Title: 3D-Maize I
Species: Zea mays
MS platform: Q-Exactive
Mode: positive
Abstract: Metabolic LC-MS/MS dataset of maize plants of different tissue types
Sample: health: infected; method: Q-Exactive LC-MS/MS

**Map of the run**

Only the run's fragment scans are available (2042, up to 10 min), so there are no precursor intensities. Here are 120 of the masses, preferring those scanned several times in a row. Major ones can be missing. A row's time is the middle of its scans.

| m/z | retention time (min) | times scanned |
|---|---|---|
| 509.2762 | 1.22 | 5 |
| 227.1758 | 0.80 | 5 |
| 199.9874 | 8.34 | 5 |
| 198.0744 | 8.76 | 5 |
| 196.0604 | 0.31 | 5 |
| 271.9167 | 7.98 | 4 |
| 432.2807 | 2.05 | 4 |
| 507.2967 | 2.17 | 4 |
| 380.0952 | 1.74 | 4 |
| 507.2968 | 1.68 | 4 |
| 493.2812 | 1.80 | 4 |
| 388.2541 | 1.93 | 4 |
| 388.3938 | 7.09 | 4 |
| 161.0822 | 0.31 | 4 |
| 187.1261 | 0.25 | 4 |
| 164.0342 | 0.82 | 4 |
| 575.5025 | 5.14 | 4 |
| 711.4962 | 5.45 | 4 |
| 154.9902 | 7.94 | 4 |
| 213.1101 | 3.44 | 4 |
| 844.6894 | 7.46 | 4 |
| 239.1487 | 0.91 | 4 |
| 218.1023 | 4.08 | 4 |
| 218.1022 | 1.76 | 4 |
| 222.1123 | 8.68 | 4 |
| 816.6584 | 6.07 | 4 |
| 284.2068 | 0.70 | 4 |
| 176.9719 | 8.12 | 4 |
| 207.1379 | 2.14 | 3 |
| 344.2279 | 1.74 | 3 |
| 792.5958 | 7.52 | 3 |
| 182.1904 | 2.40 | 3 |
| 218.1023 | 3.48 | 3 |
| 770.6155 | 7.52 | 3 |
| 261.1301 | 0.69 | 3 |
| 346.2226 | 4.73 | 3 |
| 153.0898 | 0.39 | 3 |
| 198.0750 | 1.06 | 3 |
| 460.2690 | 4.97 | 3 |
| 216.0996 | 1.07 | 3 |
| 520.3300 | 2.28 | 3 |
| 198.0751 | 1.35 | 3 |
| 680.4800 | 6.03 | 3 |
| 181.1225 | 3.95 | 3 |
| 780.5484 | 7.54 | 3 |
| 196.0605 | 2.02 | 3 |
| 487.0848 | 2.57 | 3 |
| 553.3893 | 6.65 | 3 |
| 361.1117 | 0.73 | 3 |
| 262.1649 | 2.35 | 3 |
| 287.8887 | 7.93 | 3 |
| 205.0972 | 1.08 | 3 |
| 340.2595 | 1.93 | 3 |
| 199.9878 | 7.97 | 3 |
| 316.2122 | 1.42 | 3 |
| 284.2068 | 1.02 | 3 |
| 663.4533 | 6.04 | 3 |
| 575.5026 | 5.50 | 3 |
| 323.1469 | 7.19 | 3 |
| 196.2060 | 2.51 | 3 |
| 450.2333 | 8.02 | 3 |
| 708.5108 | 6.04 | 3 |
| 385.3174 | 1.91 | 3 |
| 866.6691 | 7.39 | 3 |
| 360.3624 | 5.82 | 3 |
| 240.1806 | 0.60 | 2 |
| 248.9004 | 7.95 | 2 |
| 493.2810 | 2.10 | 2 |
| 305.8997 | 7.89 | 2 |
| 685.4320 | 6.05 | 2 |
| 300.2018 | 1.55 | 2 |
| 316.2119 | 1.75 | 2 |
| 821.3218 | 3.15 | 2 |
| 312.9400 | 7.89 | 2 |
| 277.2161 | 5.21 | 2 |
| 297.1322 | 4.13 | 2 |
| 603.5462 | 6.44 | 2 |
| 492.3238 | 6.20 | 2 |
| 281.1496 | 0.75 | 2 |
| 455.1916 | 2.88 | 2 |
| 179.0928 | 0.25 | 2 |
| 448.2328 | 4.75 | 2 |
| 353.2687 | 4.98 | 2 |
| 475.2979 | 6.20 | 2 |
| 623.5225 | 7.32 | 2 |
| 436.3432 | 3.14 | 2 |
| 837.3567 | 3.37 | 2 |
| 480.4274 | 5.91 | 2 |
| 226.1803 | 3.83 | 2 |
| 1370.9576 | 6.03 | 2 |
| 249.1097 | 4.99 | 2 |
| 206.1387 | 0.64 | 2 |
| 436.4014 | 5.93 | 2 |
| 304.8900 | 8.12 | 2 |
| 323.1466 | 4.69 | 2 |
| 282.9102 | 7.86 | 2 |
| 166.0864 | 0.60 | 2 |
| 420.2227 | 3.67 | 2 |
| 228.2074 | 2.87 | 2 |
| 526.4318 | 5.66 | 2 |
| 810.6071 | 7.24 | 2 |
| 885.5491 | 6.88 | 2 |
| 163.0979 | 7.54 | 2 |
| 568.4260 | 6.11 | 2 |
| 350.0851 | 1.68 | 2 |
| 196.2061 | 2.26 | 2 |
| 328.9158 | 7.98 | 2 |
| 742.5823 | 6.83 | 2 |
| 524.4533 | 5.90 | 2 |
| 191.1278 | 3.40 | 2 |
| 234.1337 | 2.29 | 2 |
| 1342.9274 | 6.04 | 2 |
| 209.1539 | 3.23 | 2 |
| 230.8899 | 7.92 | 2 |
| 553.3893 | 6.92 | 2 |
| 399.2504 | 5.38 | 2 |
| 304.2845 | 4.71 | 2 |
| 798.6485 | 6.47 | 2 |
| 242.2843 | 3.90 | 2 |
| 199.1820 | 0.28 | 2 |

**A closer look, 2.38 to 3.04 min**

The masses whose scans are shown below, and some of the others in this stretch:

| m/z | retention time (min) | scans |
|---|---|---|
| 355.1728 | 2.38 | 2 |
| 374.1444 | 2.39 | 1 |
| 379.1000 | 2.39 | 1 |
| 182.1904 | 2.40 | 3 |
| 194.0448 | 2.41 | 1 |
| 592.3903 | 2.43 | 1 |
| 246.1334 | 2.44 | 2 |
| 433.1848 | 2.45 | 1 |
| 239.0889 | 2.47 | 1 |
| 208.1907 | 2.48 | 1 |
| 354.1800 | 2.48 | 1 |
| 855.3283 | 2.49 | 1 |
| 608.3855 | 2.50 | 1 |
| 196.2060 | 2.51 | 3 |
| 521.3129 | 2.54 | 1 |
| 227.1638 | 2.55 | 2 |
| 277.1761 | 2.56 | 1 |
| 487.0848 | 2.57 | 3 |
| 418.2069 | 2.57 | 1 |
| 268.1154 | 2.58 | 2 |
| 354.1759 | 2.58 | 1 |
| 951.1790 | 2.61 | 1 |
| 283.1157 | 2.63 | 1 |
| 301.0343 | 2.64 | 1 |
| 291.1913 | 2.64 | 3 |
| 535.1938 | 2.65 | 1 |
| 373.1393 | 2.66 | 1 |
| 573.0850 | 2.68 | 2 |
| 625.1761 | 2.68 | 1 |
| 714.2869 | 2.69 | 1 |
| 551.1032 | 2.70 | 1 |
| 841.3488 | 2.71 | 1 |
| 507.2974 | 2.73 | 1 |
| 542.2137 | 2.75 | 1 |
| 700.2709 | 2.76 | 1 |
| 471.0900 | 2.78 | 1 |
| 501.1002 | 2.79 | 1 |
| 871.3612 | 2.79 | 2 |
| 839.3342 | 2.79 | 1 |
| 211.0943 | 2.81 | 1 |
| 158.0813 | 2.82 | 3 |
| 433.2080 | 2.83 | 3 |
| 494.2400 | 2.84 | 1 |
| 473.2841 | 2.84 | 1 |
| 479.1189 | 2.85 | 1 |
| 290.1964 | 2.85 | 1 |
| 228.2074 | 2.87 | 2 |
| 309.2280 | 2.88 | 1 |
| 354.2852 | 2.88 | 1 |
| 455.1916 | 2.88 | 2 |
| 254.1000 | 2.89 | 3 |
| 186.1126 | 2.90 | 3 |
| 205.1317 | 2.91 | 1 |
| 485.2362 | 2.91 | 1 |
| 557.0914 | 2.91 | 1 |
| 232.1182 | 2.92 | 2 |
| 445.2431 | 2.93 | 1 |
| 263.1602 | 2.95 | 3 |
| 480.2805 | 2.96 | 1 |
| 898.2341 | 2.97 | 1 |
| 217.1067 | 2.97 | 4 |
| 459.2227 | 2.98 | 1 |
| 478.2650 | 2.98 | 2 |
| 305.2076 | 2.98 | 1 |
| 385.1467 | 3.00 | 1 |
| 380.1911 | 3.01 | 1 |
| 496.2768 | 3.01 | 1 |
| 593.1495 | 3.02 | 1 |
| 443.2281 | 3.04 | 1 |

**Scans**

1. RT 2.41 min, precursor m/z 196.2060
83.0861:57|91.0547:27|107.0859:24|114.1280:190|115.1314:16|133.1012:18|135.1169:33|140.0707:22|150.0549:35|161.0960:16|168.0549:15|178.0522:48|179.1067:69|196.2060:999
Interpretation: Tentatively N,N-Dicyclohexylmethylamine, CN(C1CCCCC1)C1CCCCC1 (C13H25N, [M+H]+). Likely class: Organonitrogen compounds.
Possible structures for C13H25N [M+H]+ (probability):
  N,N-Dicyclohexylmethylamine, CN(C1CCCCC1)C1CCCCC1 (65%)
  N-hept-6-enylcyclohexanamine, C=CCCCCCNC1CCCCC1 (11%)
  something else (24%)
Fragment ions:
  83.0861 C6H11+
  107.0859 C8H11+
  114.1280 C7H16N+
  196.2060 precursor

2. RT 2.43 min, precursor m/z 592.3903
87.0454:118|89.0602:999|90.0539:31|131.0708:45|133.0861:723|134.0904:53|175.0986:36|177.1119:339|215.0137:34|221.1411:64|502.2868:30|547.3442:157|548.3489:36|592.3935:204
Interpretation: Likely formula C26H54O13 ([M+NH4]+, ion C26H58NO13+). Likely class: Organooxygen compounds.
Possible structures for C26H54O13 [M+NH4]+ (probability):
  CCOCCOCCOCCOCCOCCOCCOCCOCCOCCOCCOCCOCCO (43%)
  OCCOCCOCCOCCOCCOCCCCOCCOCCOCCOCCOCCOCCO (5%)
  something else (52%)
Fragment ions:
  89.0602 C4H9O2+
  131.0708 C6H11O3+
  133.0861 C6H13O3+
  177.1119 C8H17O4+
  592.3935 precursor

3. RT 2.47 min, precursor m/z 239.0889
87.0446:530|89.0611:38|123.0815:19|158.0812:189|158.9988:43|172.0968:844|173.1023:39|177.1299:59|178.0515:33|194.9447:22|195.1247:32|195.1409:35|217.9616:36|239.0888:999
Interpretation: Ion formula probably C10H16NaO5+. Another ion of the same compound would help confirm this.

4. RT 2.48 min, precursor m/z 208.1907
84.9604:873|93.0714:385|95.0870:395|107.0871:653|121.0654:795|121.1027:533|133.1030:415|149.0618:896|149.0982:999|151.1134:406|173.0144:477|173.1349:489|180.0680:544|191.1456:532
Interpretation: Ion formula probably C10H26NO3+. The call may need more than this one scan. Much of the strong signal is not assigned to this ion.

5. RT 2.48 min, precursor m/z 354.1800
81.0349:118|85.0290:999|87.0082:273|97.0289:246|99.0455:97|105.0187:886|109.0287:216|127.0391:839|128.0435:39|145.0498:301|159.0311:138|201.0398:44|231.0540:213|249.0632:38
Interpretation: Fragments with one fitting formula: 127.0391 C6H7O3+, 109.0287 C6H5O2+, 105.0187 C3H5O4+, 97.0289 C5H5O2+, 87.0082 C3H3O3+, 85.0290 C4H5O2+.

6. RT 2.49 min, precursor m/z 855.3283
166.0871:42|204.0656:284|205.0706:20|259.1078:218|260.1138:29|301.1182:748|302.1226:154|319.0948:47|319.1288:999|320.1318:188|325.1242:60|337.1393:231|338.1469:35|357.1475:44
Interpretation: Ion formula probably C41H51N4O16+.
Fragment ions:
  166.0871 C9H12NO2+
  204.0656 C11H10NO3+
  259.1078 C14H15N2O3+
  301.1182 C16H17N2O4+
  319.1288 C16H19N2O5+
  337.1393 C16H21N2O6+

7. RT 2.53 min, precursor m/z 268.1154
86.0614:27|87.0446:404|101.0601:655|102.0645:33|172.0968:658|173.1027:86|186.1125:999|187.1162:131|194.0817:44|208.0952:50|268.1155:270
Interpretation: Likely formula C11H19NO5 ([M+Na]+, ion C11H19NNaO5+). Likely class: Carboxylic acids and derivatives. Another ion of the same compound would help confirm this.
Fragment ions:
  87.0446 C4H7O2+
  101.0601 C5H9O2+
  172.0968 C8H14NO3+
  186.1125 C9H16NO3+
  194.0817 C10H12NO3+
  208.0952 C9H15NNaO3+
  268.1155 precursor

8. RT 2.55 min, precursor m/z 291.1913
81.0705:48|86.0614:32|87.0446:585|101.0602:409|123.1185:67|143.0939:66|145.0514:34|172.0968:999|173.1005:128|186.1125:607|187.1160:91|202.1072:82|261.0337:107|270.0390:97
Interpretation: Ranked ion formulas (unconfirmed): C13H27N2O5+ 0.59. Top candidate: [M+H]+ of C13H26N2O5. Under C13H27N2O5+: assigned ions: 202.1072 C9H16NO4+, 186.1125 C9H16NO3+, 172.0968 C8H14NO3+, 101.0602 C5H9O2+, 87.0446 C4H7O2+, 81.0705 C6H9+.

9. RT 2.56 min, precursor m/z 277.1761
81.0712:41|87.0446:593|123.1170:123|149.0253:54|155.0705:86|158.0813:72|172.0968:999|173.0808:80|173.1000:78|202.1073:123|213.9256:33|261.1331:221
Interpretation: Ion formula probably C12H25N2O5+.
Fragment ions:
  87.0446 C4H7O2+
  123.1170 C9H15+
  158.0813 C7H12NO3+
  172.0968 C8H14NO3+
  173.0808 C8H13O4+
  202.1073 C9H16NO4+

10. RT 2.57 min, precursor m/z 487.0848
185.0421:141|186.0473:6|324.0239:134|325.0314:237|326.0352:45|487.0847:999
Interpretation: The ion is C21H20NaO12+.

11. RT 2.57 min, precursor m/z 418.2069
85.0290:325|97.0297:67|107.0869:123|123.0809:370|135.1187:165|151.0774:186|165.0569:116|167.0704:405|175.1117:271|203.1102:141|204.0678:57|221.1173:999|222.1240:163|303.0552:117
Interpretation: Likely formula C19H28O9 ([M+NH4]+, ion C19H32NO9+). Another ion of the same compound would help confirm this.
Fragment ions:
  85.0290 C4H5O2+
  97.0297 C5H5O2+
  123.0809 C8H11O+
  165.0569 C12H7N+•
  167.0704 C9H11O3+
  175.1117 C12H15O+
  221.1173 C13H17O3+

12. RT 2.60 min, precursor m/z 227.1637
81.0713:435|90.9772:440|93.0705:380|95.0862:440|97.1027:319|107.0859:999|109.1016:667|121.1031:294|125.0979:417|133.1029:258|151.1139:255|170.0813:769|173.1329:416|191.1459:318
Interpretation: The ion is C13H23O3+. A better scan would help confirm this.

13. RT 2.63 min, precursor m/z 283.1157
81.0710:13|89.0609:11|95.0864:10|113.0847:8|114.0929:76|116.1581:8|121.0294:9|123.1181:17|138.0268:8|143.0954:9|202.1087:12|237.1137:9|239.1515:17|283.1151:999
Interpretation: Ion formula probably C12H20NaO6+. Another ion of the same compound would help confirm this.

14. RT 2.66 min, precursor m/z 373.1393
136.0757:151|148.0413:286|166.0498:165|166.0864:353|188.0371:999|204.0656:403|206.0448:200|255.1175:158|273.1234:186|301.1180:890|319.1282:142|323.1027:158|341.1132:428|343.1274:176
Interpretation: Ion formula probably C19H21N2O6+. A better scan would help confirm this.
Fragment ions:
  136.0757 C8H10NO+
  166.0498 C8H8NO3+
  166.0864 C9H12NO2+
  204.0656 C11H10NO3+
  206.0448 C10H8NO4+
  273.1234 C15H17N2O3+
  301.1180 C16H17N2O4+
  323.1027 C18H15N2O4+
  341.1132 C18H17N2O5+

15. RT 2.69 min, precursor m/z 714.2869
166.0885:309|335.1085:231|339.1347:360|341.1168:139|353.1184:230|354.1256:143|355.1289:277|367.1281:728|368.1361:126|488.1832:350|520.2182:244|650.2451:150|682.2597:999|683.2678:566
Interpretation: Likely formula C35H43N3O13 ([M+H]+, ion C35H44N3O13+).
Fragment ions:
  339.1347 C19H19N2O4+
  353.1184 C24H17O3+
  354.1256 C22H16N3O2+
  355.1289 C19H19N2O5+
  367.1281 C17H21NO8+•
  368.1361 C17H22NO8+
  488.1832 C27H26N3O6+
  520.2182 C26H34NO10+
  683.2678 C34H41N3O12+•

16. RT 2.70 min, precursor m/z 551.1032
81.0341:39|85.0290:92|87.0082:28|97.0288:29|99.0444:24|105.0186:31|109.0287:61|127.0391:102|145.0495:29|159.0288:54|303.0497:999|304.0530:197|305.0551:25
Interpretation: Putatively Quercetin 3-O-malonylglucoside (C24H22O15, [M+H]+): C1(O)C(Oc2c(-c3ccc(O)c(O)c3)oc3cc(O)cc(O)c3c2=O)OC(COC(=O)CC(=O)O)C(O)C1O Stereochemistry is not determined. Belongs to Phenylpropanoids and polyketides / Flavonoids.
Fragment ions:
  81.0341 C5H5O+
  85.0290 C4H5O2+
  87.0082 C3H3O3+
  97.0288 C5H5O2+
  99.0444 C5H7O2+
  105.0186 C3H5O4+
  109.0287 C6H5O2+
  127.0391 C6H7O3+
  145.0495 C6H9O4+
  159.0288 C6H7O5+
  303.0497 C15H11O7+

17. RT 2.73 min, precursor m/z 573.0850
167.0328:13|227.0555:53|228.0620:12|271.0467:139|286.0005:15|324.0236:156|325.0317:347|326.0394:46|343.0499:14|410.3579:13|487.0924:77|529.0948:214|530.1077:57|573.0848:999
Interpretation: Appears at about the same time as scan 16, and together they fit one molecule, C24H22O15, as [M+H]+ there and [M+Na]+ here. [M+Na]+ of C24H22O15; a weak lead is Quercetin 3-O-malonylglucoside, O=C(O)CC(=O)OCC1OC(Oc2c(-c3ccc(O)c(O)c3)oc3cc(O)cc(O)c3c2=O)C(O)C(O)C1O or something close to it. Likely class: Flavonoids.
Fragment ions:
  227.0555 C10H11O6+
  271.0467 C11H11O8+
  325.0317 C15H10NaO7+
  326.0394 C15H11NaO7+•
  529.0948 C23H22NaO13+
  573.0848 precursor

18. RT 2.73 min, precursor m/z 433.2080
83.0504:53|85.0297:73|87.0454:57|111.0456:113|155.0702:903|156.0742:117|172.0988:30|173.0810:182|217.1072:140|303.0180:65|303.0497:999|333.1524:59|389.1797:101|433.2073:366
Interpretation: Ion formula probably C20H33O10+.

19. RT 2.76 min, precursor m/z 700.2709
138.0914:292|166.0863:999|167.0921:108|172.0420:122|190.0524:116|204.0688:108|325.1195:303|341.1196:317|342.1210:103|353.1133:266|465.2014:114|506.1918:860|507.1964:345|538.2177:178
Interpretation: Ion formula probably C34H42N3O13+.
Fragment ions:
  138.0914 C8H12NO+
  166.0863 C9H12NO2+
  204.0688 C14H8N2+•
  325.1195 C18H17N2O4+
  353.1133 C19H17N2O5+

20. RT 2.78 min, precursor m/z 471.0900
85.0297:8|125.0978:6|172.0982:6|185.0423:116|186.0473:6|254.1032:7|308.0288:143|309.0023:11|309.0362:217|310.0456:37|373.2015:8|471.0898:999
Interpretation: The ion is C21H20NaO11+. Likely class: Flavonoids.
Fragment ions:
  185.0423 C6H10NaO5+
  308.0288 C15H9NaO6+•
  310.0456 C15H11NaO6+•
  471.0898 precursor

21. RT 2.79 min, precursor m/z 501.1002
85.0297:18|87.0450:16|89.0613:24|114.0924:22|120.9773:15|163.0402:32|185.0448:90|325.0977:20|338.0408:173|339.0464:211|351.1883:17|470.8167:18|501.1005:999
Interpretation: Likely formula C22H22O12 ([M+Na]+, ion C22H22NaO12+). A better scan would help confirm this.
Possible structures for C22H22O12 [M+Na]+ (probability):
  Isorhamnetin-3-O-glucoside, COc1cc(-c2oc3cc(O)cc(O)c3c(=O)c2OC2OC(CO)C(O)C(O)C2O)ccc1O (9%)
  Rhamnetin 3-galactoside, COc1cc(O)c2c(=O)c(OC3OC(CO)C(O)C(O)C3O)c(-c3ccc(O)c(O)c3)oc2c1 (8%)
  something else (83%)
Fragment ions:
  87.0450 C4H7O2+
  163.0402 C9H7O3+
  185.0448 C8H9O5+
  338.0408 C16H11NaO7+•
  501.1005 precursor

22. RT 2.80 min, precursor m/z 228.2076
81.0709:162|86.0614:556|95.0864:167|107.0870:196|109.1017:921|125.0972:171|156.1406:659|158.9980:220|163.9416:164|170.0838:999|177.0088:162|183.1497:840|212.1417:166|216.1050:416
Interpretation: Ion formula probably C12H26N3O+. A better scan would help confirm this.

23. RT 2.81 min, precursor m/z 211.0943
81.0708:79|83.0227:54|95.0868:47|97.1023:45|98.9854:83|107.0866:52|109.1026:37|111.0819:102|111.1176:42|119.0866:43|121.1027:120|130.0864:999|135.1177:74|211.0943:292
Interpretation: Ion formula probably C9H16NaO4+. The call may need more than this one scan. Much of the strong signal is not assigned to this ion.

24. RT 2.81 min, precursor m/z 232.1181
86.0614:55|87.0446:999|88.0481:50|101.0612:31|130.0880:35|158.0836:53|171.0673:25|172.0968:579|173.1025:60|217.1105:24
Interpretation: Tentatively 2-[acetyl(2-acetyloxyethyl)amino]ethyl acetate, CC(=O)OCCN(CCOC(C)=O)C(C)=O (C10H17NO5, [M+H]+). Likely class: Carboxylic acids and derivatives.
Possible structures for C10H17NO5 [M+H]+ (probability):
  2-[acetyl(2-acetyloxyethyl)amino]ethyl acetate, CC(=O)OCCN(CCOC(C)=O)C(C)=O (52%)
  something else (48%)
Fragment ions:
  87.0446 C4H7O2+
  172.0968 C8H14NO3+

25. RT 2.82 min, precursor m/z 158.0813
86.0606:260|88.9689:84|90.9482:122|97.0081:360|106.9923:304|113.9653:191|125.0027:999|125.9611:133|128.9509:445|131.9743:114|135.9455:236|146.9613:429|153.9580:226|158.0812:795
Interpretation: The ion is C7H12NO3+. Another ion of the same compound would help confirm this. Much of the strong signal is not assigned to this ion.

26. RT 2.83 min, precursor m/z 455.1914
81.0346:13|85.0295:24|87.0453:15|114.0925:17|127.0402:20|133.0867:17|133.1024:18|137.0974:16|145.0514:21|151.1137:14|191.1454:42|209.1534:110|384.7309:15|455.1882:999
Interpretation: Fragments with one fitting formula: 145.0514 C7H5N4+, 133.0867 C6H13O3+.

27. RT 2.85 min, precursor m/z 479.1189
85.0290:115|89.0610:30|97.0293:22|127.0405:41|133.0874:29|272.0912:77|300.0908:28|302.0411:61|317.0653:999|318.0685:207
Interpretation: Appears at about the same time as scan 21, and together they fit one molecule, C22H22O12, as [M+Na]+ there and [M+H]+ here. Putatively Isorhamnetin-3-O-glucoside (C22H22O12, [M+H]+): COc1cc(-c2oc3cc(O)cc(O)c3c(=O)c2OC2OC(CO)C(O)C(O)C2O)ccc1O Stereochemistry is not determined. Compound class: Phenylpropanoids and polyketides > Flavonoids.
Fragment ions:
  85.0290 C4H5O2+
  97.0293 C5H5O2+
  317.0653 C16H13O7+

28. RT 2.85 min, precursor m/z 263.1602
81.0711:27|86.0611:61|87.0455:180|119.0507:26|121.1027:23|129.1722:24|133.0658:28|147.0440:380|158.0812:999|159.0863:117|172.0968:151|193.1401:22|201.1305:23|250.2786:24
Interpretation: Ion formula probably C11H23N2O5+. Another ion of the same compound would help confirm this.
Fragment ions:
  86.0611 C4H8NO+
  158.0812 C7H12NO3+
  172.0968 C8H14NO3+

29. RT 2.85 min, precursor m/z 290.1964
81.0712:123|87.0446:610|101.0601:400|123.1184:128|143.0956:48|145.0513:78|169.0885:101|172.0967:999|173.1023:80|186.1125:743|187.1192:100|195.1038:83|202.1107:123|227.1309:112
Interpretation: Ion formula probably C14H28NO5+.
Fragment ions:
  87.0446 C4H7O2+
  101.0601 C5H9O2+
  172.0967 C8H14NO3+
  186.1125 C9H16NO3+

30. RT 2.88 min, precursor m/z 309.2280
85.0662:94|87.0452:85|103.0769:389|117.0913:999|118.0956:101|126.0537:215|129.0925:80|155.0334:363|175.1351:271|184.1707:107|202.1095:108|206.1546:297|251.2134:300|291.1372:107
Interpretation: Fragments with one fitting formula: 117.0913 C6H13O2+.

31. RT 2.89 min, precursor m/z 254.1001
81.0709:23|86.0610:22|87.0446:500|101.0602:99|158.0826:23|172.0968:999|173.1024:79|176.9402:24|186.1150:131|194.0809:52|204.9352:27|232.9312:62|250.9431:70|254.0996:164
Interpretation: Tentatively 2-[acetyl(2-acetyloxyethyl)amino]ethyl acetate, CC(=O)OCCN(CCOC(C)=O)C(C)=O (C10H17NO5, [M+Na]+). Likely class: Carboxylic acids and derivatives.
Possible structures for C10H17NO5 [M+Na]+ (probability):
  2-[acetyl(2-acetyloxyethyl)amino]ethyl acetate, CC(=O)OCCN(CCOC(C)=O)C(C)=O (63%)
  something else (37%)
Fragment ions:
  87.0446 C4H7O2+
  101.0602 C5H9O2+
  172.0968 C8H14NO3+
  194.0809 C10H12NO3+
  254.0996 precursor

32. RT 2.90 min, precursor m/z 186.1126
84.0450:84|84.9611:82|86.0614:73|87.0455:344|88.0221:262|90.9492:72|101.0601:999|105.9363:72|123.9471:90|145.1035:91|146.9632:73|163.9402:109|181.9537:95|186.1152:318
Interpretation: Ion formula probably C9H16NO3+.
Fragment ions:
  84.0450 C4H6NO+
  101.0601 C5H9O2+
  186.1152 precursor

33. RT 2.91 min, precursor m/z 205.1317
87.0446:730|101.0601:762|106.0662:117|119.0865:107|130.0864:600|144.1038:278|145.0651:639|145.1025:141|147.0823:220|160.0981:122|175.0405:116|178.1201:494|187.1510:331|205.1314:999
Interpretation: The ion is C10H18N2NaO+. A better scan would help confirm this. Much of the strong signal is not assigned to this ion.

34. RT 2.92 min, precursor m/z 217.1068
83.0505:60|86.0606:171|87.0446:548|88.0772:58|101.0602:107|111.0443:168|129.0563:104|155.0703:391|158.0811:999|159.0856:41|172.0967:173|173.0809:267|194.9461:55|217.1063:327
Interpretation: The ion is C10H17O5+. Possibly formed in the source.
Fragment ions:
  87.0446 C4H7O2+
  101.0602 C5H9O2+
  111.0443 C6H7O2+
  155.0703 C8H11O3+
  173.0809 C8H13O4+
  217.1063 precursor

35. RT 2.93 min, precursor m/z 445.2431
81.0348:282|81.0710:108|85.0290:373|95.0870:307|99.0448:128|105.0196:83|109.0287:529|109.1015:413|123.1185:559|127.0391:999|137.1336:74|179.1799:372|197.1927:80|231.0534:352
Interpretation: Fragments with one fitting formula: 137.1336 C10H17+, 127.0391 C6H7O3+, 109.1015 C8H13+, 109.0287 C6H5O2+, 99.0448 C5H7O2+, 85.0290 C4H5O2+.

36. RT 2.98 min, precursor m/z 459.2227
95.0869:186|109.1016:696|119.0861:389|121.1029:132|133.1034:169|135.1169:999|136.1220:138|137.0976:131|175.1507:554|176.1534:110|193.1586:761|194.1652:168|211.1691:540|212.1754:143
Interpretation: Likely formula C22H34O10 ([M+H]+, ion C22H35O10+). A better scan would help confirm this.
Fragment ions:
  109.1016 C8H13+
  119.0861 C9H11+
  135.1169 C10H15+
  193.1586 C13H21O+
  211.1691 C13H23O2+

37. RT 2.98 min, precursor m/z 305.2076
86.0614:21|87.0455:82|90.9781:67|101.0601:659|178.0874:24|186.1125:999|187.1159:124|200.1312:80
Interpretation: Ranked ion formulas (unconfirmed): C14H29N2O5+ 0.43. Fragments with one fitting formula: 101.0601 C5H9O2+.

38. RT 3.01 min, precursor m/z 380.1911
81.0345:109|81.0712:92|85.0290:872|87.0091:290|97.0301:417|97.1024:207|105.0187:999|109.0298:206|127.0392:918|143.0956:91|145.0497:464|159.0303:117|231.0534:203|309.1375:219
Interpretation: Fragments with one fitting formula: 127.0392 C6H7O3+, 105.0187 C3H5O4+, 85.0290 C4H5O2+.

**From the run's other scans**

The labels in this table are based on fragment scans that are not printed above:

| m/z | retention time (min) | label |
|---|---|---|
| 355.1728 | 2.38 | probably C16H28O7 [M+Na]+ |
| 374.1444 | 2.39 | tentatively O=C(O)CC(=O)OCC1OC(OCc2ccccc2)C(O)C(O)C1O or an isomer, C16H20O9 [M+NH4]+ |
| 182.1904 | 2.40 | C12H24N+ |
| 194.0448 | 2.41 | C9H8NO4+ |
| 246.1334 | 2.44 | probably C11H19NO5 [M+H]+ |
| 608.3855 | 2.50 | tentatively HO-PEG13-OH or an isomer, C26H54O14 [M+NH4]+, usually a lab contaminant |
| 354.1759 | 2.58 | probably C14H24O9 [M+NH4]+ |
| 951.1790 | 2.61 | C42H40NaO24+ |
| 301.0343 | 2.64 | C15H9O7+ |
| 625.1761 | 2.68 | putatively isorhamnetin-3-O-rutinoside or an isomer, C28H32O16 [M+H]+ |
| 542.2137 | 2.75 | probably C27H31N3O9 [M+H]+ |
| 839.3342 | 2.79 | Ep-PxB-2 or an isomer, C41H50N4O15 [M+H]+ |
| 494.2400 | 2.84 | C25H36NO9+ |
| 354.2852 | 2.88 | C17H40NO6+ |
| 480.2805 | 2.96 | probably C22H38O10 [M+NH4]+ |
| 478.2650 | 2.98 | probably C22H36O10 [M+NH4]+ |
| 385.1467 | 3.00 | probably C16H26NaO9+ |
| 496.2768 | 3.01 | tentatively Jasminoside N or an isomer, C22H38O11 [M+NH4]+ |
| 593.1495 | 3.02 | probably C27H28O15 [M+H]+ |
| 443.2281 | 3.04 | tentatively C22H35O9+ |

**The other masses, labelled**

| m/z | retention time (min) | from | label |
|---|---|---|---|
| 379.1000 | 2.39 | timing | probably [M+Na]+ of the molecule that gives 374.1444 (tentatively O=C(O)CC(=O)OCC1OC(OCc2ccccc2)C(O)C(O)C1O or an isomer) |
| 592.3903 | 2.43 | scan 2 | probably C26H54O13 [M+NH4]+ |
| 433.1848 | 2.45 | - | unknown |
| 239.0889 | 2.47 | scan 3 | tentatively C10H16NaO5+ |
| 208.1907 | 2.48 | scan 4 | tentatively C10H26NO3+ (the spectrum may be mixed) |
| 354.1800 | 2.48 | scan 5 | unknown |
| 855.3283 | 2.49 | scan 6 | tentatively C41H51N4O16+ |
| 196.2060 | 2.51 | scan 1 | tentatively N,N-Dicyclohexylmethylamine, C13H25N [M+H]+, usually a lab contaminant |
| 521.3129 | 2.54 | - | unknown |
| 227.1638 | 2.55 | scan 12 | probably C13H23O3+ |
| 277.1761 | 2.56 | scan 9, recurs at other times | tentatively C12H25N2O5+ (perhaps background, or a peak's tail) |
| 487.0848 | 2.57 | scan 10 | probably C21H20NaO12+ |
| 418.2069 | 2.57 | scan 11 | probably C19H28O9 [M+NH4]+ |
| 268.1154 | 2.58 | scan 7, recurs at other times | probably C11H19NO5 [M+Na]+ (perhaps background, or a peak's tail) |
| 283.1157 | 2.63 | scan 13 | tentatively C12H20NaO6+ |
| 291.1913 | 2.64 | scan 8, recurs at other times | unknown (perhaps background, or a peak's tail) |
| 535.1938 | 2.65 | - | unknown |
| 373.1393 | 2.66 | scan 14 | tentatively C19H21N2O6+ |
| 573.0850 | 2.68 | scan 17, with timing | probably [M+Na]+ of the molecule that gives 551.1032 (putatively Quercetin 3-O-malonylglucoside or an isomer) |
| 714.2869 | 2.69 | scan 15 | probably C35H43N3O13 [M+H]+ |
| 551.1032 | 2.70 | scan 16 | putatively Quercetin 3-O-malonylglucoside or an isomer, C24H22O15 [M+H]+ |
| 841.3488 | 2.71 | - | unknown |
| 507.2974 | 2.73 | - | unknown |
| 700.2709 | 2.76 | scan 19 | tentatively C34H42N3O13+ |
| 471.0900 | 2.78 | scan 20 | C21H20NaO11+ |
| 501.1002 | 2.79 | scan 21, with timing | probably [M+Na]+ of the molecule that gives 479.1189 (putatively Isorhamnetin-3-O-glucoside or an isomer) |
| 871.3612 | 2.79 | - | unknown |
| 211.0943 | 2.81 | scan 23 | tentatively C9H16NaO4+ (the spectrum may be mixed) |
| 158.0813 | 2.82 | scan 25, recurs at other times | probably C7H12NO3+ (the spectrum may be mixed) (perhaps background, or a peak's tail) |
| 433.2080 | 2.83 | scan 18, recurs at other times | tentatively C20H33O10+ (perhaps background, or a peak's tail) |
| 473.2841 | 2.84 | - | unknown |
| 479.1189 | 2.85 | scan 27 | putatively Isorhamnetin-3-O-glucoside or an isomer, C22H22O12 [M+H]+ |
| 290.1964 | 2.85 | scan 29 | tentatively C14H28NO5+ |
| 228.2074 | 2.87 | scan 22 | tentatively C12H26N3O+ |
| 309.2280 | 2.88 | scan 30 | unknown |
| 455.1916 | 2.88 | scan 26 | unknown |
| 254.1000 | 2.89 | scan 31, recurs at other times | tentatively 2-[acetyl(2-acetyloxyethyl)amino]ethyl acetate, C10H17NO5 [M+Na]+, usually a lab contaminant (perhaps background, or a peak's tail) |
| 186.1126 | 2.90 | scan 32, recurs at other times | tentatively C9H16NO3+ (perhaps background, or a peak's tail) |
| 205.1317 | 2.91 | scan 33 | probably C10H18N2NaO+ (the spectrum may be mixed) |
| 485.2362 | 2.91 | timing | probably [M+Na]+ of the molecule that gives 480.2805 (C22H38O10) |
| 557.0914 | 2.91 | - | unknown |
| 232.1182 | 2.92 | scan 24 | tentatively 2-[acetyl(2-acetyloxyethyl)amino]ethyl acetate, C10H17NO5 [M+H]+, usually a lab contaminant |
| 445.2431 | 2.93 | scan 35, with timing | probably [M+H-H2O]+ of the molecule that gives 480.2805 (C22H38O10) |
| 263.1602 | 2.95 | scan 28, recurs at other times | tentatively C11H23N2O5+ (perhaps background, or a peak's tail) |
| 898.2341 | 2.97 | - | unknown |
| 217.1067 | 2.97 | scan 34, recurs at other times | probably C10H17O5+ (perhaps background, or a peak's tail) |
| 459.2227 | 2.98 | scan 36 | probably C22H34O10 [M+H]+ |
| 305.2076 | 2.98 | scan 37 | unknown |
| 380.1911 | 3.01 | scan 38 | unknown |

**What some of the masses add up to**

- At 2.39 min, 2 masses probably come from one molecule, tentatively O=C(O)CC(=O)OCC1OC(OCc2ccccc2)C(O)C(O)C1O or an isomer (C16H20O9): 374.1444 [M+NH4]+ and 379.1000 [M+Na]+.
- At 2.70 min, 2 masses probably come from one molecule, putatively Quercetin 3-O-malonylglucoside or an isomer (C24H22O15): 551.1032 [M+H]+ and 573.0850 [M+Na]+.
- At 2.85 min, 2 masses probably come from one molecule, putatively Isorhamnetin-3-O-glucoside or an isomer (C22H22O12): 479.1189 [M+H]+ and 501.1002 [M+Na]+.
- At 2.96 min, 3 masses probably come from one molecule, C22H38O10: 480.2805 [M+NH4]+, 485.2362 [M+Na]+ and 445.2431 [M+H-H2O]+.